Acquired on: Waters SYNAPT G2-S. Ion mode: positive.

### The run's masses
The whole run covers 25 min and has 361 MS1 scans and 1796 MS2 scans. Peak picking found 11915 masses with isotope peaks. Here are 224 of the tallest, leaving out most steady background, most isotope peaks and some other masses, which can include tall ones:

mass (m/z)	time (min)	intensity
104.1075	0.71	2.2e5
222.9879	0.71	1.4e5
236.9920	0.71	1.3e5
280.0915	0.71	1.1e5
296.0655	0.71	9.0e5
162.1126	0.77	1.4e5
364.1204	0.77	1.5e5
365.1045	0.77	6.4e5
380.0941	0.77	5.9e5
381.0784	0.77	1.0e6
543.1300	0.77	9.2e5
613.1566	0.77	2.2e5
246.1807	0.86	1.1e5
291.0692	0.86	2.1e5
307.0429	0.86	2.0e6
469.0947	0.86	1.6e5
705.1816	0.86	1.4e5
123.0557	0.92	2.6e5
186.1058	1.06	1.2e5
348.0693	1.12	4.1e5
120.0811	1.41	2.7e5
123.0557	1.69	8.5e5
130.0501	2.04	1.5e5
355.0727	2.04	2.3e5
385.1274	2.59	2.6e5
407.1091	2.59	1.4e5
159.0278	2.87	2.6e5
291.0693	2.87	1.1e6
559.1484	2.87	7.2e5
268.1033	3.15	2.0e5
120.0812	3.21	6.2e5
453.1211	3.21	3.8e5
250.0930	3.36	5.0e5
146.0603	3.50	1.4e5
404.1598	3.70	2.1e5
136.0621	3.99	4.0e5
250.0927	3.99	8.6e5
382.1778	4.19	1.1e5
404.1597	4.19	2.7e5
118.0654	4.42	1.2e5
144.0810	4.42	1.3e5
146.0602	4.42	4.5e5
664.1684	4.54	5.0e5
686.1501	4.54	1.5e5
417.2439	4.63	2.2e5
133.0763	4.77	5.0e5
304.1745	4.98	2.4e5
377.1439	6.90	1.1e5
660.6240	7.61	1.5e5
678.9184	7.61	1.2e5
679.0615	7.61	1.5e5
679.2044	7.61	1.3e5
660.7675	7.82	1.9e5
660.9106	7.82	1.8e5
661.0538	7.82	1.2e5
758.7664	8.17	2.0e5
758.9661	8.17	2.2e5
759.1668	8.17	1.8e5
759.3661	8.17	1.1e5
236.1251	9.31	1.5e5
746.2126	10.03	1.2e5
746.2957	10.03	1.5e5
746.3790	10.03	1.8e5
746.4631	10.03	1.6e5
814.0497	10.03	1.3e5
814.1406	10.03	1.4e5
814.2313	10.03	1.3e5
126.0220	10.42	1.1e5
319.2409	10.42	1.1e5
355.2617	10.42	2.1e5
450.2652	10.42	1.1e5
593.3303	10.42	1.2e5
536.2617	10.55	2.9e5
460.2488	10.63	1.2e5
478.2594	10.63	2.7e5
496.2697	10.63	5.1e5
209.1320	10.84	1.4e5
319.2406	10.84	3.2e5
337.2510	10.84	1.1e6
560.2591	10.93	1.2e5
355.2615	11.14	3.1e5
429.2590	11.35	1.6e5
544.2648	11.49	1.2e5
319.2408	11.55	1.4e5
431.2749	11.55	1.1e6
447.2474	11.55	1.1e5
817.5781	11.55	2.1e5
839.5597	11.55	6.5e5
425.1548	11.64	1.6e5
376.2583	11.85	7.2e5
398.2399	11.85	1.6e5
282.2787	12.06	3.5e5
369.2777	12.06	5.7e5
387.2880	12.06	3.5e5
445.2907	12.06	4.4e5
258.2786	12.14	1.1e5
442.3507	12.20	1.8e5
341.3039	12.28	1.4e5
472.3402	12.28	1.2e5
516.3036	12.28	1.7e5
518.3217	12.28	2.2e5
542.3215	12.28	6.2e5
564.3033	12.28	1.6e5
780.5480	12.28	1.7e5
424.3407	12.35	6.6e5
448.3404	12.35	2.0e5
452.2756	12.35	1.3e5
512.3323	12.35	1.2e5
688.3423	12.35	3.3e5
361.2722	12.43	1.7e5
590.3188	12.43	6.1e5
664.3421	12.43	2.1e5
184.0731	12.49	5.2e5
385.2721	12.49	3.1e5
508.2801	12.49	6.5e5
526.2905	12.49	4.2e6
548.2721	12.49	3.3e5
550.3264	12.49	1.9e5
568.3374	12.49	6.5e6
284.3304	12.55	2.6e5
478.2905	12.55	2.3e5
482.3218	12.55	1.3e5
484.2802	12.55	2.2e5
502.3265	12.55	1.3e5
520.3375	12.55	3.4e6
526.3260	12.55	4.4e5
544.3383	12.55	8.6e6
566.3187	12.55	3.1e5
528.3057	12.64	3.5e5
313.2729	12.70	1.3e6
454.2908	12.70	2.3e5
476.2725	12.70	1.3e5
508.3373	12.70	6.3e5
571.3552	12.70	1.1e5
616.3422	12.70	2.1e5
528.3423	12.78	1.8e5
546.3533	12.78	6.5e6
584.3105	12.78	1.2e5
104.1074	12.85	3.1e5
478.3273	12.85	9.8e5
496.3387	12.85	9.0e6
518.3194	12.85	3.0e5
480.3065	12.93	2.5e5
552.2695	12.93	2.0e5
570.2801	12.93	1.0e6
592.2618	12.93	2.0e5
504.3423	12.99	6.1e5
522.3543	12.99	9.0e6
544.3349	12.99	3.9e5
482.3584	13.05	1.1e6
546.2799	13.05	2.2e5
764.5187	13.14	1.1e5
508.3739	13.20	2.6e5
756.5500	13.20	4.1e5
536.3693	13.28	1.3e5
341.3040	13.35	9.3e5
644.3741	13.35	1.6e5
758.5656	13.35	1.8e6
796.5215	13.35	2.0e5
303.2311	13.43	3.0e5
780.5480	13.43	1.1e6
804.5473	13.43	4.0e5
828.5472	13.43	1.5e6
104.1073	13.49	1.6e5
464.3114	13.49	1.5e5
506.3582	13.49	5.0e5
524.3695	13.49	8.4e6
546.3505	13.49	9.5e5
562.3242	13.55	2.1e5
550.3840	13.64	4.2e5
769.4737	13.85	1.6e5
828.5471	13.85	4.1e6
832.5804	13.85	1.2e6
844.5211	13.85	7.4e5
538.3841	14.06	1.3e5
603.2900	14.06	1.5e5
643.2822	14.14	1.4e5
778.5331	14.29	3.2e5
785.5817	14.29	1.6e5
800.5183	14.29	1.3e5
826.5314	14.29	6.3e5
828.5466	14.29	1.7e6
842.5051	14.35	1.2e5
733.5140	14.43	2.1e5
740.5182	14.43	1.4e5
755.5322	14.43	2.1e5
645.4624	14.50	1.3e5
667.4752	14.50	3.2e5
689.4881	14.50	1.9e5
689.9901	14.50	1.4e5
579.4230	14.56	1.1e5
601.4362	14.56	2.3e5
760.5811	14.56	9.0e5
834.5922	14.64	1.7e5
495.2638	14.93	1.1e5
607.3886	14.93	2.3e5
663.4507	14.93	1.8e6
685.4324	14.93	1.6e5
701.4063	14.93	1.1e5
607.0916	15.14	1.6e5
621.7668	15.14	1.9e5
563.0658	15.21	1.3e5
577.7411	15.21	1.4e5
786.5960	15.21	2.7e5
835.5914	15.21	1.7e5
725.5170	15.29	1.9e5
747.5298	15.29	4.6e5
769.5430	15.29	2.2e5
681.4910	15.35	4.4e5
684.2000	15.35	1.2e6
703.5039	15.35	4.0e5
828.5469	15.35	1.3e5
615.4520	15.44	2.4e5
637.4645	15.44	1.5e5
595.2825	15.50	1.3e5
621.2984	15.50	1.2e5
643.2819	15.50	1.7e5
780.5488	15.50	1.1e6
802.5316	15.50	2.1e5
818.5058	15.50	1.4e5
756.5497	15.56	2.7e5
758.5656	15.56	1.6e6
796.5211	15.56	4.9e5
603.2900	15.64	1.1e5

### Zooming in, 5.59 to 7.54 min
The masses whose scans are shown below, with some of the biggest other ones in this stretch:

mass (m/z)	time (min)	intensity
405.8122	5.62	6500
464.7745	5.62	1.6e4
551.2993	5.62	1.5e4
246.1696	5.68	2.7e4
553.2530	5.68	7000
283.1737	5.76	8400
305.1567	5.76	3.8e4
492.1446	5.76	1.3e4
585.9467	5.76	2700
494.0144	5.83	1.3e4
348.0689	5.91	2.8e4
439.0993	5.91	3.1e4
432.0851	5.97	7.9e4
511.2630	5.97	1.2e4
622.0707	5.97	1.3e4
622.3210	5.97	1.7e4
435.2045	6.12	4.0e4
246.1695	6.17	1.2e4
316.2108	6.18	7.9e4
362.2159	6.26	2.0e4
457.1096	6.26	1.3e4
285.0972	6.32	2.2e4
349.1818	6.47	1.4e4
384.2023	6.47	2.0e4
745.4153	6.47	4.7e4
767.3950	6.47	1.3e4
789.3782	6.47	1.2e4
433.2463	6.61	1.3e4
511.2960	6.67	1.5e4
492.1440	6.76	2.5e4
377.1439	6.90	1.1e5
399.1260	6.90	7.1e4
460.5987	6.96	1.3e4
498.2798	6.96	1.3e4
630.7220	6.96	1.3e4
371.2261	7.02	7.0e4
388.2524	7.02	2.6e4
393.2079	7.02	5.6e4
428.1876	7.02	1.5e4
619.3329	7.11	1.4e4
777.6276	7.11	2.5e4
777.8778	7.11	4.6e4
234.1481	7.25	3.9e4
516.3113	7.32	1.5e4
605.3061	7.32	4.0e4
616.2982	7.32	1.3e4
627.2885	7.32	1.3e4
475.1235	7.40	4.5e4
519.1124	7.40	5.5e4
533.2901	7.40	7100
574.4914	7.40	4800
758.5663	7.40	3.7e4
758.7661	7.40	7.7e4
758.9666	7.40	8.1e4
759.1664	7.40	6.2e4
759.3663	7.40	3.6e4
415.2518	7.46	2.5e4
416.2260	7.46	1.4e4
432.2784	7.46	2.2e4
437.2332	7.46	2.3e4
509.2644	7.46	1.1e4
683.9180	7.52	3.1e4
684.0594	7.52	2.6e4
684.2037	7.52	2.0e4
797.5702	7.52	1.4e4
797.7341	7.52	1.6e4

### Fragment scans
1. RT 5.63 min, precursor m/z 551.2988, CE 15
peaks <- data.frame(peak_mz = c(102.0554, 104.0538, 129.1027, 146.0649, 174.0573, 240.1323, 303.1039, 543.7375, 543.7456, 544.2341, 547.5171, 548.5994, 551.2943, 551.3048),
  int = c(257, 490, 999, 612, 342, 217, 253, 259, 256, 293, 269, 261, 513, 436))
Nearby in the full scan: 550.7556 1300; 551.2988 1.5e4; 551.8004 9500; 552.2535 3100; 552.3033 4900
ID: Low-mass fragments fit 129.1027 C6H13N2O+, 102.0554 C4H8NO2+. No confident formula. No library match. The spectrum may be mixed.

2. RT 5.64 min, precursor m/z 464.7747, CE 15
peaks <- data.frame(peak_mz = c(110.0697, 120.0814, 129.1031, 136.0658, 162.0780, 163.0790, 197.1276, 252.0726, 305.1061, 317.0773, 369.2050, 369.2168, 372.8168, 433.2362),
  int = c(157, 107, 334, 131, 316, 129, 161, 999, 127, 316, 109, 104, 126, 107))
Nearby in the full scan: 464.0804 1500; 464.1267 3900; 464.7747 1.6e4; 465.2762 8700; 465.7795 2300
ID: Low-mass fragments fit 129.1031 C6H13N2O+, 120.0814 C8H10N+. No confident formula. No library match. The spectrum may be mixed.

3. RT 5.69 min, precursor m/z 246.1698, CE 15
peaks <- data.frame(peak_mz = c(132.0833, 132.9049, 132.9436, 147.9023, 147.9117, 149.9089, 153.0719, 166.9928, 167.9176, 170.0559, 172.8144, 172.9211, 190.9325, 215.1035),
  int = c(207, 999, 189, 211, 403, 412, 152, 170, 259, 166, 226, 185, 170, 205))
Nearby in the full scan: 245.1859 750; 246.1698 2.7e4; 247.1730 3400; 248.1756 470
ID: Tentative composition C12H24NO4+. A better scan would help confirm this. Some main peaks are unassigned, so the spectrum may be mixed.

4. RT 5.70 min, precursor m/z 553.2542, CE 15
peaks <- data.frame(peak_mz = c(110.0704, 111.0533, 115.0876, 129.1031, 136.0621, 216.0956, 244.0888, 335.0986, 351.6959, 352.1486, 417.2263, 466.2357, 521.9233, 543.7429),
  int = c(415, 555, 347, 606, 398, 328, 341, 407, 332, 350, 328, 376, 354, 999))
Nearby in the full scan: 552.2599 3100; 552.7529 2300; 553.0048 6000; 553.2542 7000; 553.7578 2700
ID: Low-mass fragments fit 136.0621 C5H6N5+, 129.1031 C6H13N2O+. Commonly read as 136.0621 (protonated adenine), though other structures fit. No confident formula. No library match. The spectrum may be mixed.

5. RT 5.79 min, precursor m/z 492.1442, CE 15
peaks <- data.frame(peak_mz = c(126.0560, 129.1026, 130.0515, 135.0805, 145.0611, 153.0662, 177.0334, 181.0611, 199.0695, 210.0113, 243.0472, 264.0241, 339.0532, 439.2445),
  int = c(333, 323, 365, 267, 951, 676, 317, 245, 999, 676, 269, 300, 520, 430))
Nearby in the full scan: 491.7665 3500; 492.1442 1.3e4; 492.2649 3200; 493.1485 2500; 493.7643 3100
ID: Low-mass fragments fit 153.0662 C7H9N2O2+, 145.0611 C5H9N2O3+, 129.1026 C6H13N2O+, 126.0560 C6H8NO2+. No confident formula. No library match. The spectrum may be mixed.

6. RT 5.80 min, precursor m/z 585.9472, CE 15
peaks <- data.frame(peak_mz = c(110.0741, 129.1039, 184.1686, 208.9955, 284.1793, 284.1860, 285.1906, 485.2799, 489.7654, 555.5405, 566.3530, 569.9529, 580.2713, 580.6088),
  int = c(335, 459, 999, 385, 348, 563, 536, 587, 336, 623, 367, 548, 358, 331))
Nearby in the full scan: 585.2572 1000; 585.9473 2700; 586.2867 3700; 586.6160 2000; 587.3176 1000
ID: No confident formula. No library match. The spectrum may be mixed.

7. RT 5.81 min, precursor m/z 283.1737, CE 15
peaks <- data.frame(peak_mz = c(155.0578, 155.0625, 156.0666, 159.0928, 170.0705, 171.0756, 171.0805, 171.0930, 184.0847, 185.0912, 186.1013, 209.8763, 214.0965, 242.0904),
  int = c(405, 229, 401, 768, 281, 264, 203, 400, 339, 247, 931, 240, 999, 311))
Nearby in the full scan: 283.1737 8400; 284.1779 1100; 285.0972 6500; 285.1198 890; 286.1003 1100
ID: No confident formula. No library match.

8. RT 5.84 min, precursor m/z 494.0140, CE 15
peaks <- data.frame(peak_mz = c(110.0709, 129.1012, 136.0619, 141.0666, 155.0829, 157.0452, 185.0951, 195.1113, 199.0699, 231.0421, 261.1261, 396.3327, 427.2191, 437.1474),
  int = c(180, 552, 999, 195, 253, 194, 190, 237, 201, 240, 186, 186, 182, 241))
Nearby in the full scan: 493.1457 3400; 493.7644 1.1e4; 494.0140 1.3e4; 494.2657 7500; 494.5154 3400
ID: Low-mass fragments fit 141.0666 C6H9N2O2+, 136.0619 C5H6N5+, 110.0709 C5H8N3+. Commonly read as 136.0619 (protonated adenine), 110.0709 (histidine immonium), though other structures fit. No confident formula. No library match. The spectrum may be mixed.

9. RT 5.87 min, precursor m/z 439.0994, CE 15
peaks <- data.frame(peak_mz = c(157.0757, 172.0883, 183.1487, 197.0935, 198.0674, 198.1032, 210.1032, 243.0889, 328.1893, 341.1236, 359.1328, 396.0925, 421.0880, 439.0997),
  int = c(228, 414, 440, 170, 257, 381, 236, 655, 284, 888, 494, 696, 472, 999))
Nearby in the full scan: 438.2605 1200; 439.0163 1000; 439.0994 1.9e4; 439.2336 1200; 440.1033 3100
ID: C17H20N4O8P+; most likely C17H19N4O8P as [M+H]+. No structure assigned.

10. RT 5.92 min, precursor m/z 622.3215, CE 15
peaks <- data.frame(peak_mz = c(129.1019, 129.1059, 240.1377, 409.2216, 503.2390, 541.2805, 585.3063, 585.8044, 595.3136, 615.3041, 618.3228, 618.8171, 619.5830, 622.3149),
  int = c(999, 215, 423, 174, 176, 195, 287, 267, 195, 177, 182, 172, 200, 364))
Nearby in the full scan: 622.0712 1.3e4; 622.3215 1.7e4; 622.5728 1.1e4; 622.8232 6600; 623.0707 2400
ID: No confident formula. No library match. The spectrum may be mixed.

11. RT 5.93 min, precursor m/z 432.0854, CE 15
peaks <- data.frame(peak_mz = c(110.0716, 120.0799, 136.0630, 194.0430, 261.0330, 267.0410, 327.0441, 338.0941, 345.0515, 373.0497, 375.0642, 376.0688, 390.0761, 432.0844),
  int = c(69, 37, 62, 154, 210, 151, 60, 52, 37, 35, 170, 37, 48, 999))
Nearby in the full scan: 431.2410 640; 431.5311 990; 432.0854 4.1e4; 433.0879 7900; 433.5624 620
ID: Low-mass fragments fit 110.0716 C5H8N3+. Commonly read as 110.0716 (histidine immonium), though other structures fit. Candidate ion formulas, none certain: C19H18N3O7S+, score 0.12. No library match.

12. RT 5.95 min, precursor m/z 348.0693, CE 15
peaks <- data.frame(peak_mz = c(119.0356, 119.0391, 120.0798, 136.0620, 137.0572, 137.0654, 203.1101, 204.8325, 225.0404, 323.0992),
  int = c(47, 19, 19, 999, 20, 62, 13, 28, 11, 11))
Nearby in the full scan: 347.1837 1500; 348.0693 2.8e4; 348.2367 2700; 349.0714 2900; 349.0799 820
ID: [M+H]+ of C10H14N5O7P; probably adenosine 5'-monophosphate, Nc1ncnc2c1ncn2C1OC(COP(=O)(O)O)C(O)C1O or a near isomer.
Assigned peaks:
m/z 119.0356 C5H3N4+
m/z 136.0620 C5H6N5+
Ranked candidates for C10H14N5O7P [M+H]+:
adenosine 5'-monophosphate, Nc1ncnc2c1ncn2C1OC(COP(=O)(O)O)C(O)C1O, p=29%
3'-AMP, Nc1ncnc2c1ncn2C1OC(CO)C(OP(=O)(O)O)C1O, p=5%
2'-Adenylic acid, Nc1ncnc2c1ncn2C1OC(CO)C(O)C1OP(=O)(O)O, p=4%
other, p=62%

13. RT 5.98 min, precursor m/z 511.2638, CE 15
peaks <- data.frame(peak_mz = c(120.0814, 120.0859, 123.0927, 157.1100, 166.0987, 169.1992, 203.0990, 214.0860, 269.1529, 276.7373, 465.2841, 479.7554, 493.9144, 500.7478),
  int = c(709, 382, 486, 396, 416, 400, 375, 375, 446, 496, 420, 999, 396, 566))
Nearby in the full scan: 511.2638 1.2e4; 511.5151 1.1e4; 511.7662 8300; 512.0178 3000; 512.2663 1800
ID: Likely multiply charged ion. This ion alone may not settle the call. The spectrum may be mixed.

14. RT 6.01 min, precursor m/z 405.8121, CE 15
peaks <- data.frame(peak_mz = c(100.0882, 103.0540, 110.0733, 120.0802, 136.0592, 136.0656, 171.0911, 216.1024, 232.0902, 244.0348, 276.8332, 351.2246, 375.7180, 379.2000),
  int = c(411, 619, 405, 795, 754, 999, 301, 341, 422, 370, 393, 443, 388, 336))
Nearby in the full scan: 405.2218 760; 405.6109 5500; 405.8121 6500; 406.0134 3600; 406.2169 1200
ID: Low-mass fragments fit 103.0540 C8H7+. No confident formula. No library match. The spectrum may be mixed.

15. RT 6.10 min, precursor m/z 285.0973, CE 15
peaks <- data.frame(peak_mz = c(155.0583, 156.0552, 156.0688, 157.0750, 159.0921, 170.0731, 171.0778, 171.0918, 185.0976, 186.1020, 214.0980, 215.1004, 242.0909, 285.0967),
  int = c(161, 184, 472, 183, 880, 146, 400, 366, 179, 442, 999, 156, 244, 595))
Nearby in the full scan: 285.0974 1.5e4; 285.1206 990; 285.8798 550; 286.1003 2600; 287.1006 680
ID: Mass differences fit C5H7NO3 to 156.0552. Low-mass fragments fit 171.0918 C11H11N2+, 159.0921 C10H11N2+, 156.0552 C9H6N3+. Commonly read as 159.0921 (tryptophan immonium), though other structures fit. Candidate ion formulas, none certain: C14H13N4O3+, score 0.26. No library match.

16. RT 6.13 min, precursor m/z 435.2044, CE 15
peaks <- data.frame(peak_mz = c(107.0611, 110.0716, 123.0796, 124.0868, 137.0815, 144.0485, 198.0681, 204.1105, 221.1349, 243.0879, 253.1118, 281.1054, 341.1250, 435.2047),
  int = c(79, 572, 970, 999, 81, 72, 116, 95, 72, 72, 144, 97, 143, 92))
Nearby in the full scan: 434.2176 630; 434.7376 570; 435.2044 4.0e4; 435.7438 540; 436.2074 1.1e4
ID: Low-mass fragments fit 124.0868 C6H10N3+, 110.0716 C5H8N3+, 107.0611 C6H7N2+. Commonly read as 110.0716 (histidine immonium), though other structures fit. No confident formula. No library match.

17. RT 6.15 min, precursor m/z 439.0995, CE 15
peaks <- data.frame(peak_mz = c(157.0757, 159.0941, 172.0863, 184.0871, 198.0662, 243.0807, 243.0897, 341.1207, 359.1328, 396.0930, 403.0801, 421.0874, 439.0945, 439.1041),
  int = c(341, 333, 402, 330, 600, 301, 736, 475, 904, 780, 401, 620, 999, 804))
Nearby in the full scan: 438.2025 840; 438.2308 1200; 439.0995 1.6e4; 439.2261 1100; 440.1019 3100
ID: Mass differences fit 2 H2O to 403.0801. Low-mass fragments fit 157.0757 C10H9N2+. No confident formula. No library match.

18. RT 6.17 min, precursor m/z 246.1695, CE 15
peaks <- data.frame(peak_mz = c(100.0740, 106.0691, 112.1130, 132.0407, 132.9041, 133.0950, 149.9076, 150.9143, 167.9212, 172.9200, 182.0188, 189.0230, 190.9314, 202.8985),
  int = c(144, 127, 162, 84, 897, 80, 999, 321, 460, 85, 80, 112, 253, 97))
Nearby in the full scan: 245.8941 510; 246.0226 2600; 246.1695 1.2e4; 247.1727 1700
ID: Tentative composition C12H24NO4+. A better scan would help confirm this. Some main peaks are unassigned, so the spectrum may be mixed.

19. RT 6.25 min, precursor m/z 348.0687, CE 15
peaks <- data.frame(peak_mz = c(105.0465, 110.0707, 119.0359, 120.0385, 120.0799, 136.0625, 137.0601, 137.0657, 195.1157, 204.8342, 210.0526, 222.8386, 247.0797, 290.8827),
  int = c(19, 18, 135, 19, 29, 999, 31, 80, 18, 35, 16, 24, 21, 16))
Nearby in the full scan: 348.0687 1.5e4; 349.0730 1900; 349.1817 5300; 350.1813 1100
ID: C10H15N5O7P+; most likely C10H14N5O7P as [M+H]+. No structure assigned.
Assigned peaks:
m/z 119.0359 C5H3N4+
m/z 136.0625 C5H6N5+

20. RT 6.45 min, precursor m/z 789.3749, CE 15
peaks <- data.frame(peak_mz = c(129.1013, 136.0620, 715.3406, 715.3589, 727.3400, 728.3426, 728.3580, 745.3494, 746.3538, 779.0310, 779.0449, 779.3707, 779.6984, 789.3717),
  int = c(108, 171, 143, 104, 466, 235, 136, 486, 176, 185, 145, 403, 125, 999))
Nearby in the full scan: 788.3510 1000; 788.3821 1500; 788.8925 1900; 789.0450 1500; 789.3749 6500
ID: Low-mass fragments fit 136.0620 C5H6N5+. Commonly read as 136.0620 (protonated adenine), though other structures fit. No confident formula. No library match. The spectrum may be mixed.

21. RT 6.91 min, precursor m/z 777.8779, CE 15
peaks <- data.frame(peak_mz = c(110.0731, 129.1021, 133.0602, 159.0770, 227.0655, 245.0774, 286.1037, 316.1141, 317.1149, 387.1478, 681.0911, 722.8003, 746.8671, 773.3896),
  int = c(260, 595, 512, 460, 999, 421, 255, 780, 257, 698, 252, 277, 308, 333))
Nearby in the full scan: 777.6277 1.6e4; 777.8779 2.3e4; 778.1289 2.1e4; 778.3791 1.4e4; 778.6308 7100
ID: Likely multiply charged ion. This ion alone may not settle the call. The spectrum may be mixed.

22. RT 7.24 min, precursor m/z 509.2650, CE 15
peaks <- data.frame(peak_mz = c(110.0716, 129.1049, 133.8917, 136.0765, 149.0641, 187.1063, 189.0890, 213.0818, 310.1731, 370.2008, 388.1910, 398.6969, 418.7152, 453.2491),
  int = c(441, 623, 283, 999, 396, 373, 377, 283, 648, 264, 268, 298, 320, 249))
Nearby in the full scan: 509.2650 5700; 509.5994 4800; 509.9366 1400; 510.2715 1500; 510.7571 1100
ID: Low-mass fragments fit 136.0765 C8H10NO+, 110.0716 C5H8N3+. Commonly read as 136.0765 (tyrosine immonium), 110.0716 (histidine immonium), though other structures fit. No confident formula. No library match. The spectrum may be mixed.

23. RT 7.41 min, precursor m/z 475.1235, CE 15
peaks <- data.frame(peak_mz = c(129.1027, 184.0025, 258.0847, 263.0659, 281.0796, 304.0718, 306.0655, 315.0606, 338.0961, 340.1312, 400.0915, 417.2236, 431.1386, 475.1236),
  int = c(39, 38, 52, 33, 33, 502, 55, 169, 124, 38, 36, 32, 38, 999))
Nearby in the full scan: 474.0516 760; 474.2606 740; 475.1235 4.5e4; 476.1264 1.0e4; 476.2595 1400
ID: Low-mass fragments fit 129.1027 C6H13N2O+. No confident formula. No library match.

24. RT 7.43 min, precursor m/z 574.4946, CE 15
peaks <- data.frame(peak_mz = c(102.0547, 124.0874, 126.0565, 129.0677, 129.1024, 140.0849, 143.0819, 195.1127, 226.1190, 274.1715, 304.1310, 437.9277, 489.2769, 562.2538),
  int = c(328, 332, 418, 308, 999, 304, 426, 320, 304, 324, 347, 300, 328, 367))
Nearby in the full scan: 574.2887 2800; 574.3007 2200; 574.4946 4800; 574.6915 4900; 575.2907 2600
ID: Low-mass fragments fit 143.0819 C6H11N2O2+, 129.1024 C6H13N2O+, 102.0547 C4H8NO2+. No confident formula. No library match. The spectrum may be mixed.

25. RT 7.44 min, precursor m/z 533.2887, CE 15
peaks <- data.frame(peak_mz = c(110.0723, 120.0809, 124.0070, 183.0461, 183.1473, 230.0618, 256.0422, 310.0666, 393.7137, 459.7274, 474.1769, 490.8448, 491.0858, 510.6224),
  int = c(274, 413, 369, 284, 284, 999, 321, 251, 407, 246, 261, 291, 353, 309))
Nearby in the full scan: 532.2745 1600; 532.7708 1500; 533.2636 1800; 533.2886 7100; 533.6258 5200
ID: Low-mass fragments fit 120.0809 C8H10N+. Commonly read as 120.0809 (phenylalanine immonium), though other structures fit. No confident formula. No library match. The spectrum may be mixed.

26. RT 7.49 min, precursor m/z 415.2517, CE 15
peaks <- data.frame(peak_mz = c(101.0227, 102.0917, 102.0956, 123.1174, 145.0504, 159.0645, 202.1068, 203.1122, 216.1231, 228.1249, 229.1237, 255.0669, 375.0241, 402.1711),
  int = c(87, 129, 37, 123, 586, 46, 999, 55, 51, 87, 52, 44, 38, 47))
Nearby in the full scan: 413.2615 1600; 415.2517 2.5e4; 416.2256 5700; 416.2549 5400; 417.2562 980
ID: Low-mass fragments fit 123.1174 C9H15+, 102.0917 C5H12NO+. No confident formula. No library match.

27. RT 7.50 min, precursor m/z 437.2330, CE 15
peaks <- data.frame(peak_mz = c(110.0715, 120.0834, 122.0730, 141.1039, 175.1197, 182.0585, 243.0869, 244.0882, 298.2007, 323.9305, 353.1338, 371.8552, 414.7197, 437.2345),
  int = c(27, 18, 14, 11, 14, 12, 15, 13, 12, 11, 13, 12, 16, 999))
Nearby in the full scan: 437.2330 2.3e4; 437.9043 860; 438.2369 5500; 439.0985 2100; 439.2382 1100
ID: Tentative composition C18H38NaO10+. This ion alone may not settle the call.

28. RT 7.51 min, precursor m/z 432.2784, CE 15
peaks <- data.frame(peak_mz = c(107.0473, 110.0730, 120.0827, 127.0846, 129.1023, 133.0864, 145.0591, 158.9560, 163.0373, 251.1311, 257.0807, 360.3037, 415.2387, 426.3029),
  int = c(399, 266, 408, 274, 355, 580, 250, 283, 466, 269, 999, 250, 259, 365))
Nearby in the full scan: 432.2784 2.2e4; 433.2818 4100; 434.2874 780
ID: Appears at about the same time as scan 27, and the two masses fit one molecule, C18H38O10, as [M+Na]+ there and [M+NH4]+ here. The ion is then C18H42NO10+.

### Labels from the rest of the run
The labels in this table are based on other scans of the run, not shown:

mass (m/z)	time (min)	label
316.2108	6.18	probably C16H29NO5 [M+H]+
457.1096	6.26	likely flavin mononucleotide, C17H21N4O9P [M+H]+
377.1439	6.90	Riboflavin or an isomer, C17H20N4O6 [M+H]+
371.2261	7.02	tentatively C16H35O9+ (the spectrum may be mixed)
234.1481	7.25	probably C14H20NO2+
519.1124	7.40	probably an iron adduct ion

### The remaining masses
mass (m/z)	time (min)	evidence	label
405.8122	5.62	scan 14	unknown
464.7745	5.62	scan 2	unknown
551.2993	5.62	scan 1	unknown
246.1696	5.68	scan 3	tentatively C12H24NO4+ (the spectrum may be mixed)
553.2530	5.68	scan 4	unknown
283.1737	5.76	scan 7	unknown
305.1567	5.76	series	probably a PEG-type polymer or detergent, one of a series with steps of C2H4O
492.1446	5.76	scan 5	unknown
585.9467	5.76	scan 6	unknown
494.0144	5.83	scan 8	unknown
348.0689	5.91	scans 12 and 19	likely adenosine 5'-monophosphate or an isomer, C10H14N5O7P [M+H]+
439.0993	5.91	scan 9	probably C17H19N4O8P [M+H]+
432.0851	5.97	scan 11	unknown
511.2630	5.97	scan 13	probably a multiply charged ion
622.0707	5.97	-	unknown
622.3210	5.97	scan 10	unknown
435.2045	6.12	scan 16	unknown
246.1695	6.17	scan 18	tentatively C12H24NO4+ (the spectrum may be mixed)
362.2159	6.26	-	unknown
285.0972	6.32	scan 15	unknown
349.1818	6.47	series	probably a PEG-type polymer or detergent, one of a series with steps of C2H4O
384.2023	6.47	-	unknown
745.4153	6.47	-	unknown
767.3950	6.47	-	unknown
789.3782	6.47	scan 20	unknown
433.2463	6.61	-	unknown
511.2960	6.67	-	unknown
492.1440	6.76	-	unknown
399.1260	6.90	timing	probably [M+Na]+ of the molecule that gives 377.1439 (Riboflavin or an isomer)
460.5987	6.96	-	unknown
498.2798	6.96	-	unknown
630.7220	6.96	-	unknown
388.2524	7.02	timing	probably [M+NH4]+ of the molecule that gives 371.2261 (tentatively C16H34O9)
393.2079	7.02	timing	probably [M+Na]+ of the molecule that gives 371.2261 (tentatively C16H34O9)
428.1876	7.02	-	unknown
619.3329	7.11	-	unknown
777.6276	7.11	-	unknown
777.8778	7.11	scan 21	probably a multiply charged ion
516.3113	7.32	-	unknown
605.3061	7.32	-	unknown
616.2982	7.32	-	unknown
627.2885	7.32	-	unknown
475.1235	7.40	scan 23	unknown
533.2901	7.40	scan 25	unknown
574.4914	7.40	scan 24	unknown
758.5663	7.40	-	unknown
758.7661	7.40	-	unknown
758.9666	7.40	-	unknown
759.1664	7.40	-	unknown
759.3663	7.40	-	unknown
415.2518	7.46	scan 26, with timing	probably [M+H]+ of the molecule that gives 437.2332 (tentatively C18H38O10), in a PEG-type series, so probably a contaminant
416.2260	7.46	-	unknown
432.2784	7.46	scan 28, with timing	probably [M+NH4]+ of the molecule that gives 437.2332 (tentatively C18H38O10), in a PEG-type series, so probably a contaminant
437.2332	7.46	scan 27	tentatively C18H38NaO10+, which with 415.2518 and 432.2784 fits [M+Na]+ of C18H38O10, in a PEG-type series, so probably a contaminant
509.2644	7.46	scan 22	unknown
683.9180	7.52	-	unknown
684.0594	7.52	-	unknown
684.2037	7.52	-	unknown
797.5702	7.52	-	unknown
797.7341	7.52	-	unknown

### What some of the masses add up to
- At 6.90 min, 2 masses probably come from one molecule, Riboflavin or an isomer (C17H20N4O6): 377.1439 [M+H]+ and 399.1260 [M+Na]+.
- At 7.02 min, 3 masses probably come from one molecule, C16H34O9: 371.2261 [M+H]+, 393.2079 [M+Na]+ and 388.2524 [M+NH4]+.
- At 7.46 min, 3 masses probably come from one molecule, C18H38O10, in a PEG-type series, so probably a contaminant: 437.2332 [M+Na]+, 415.2518 [M+H]+ and 432.2784 [M+NH4]+.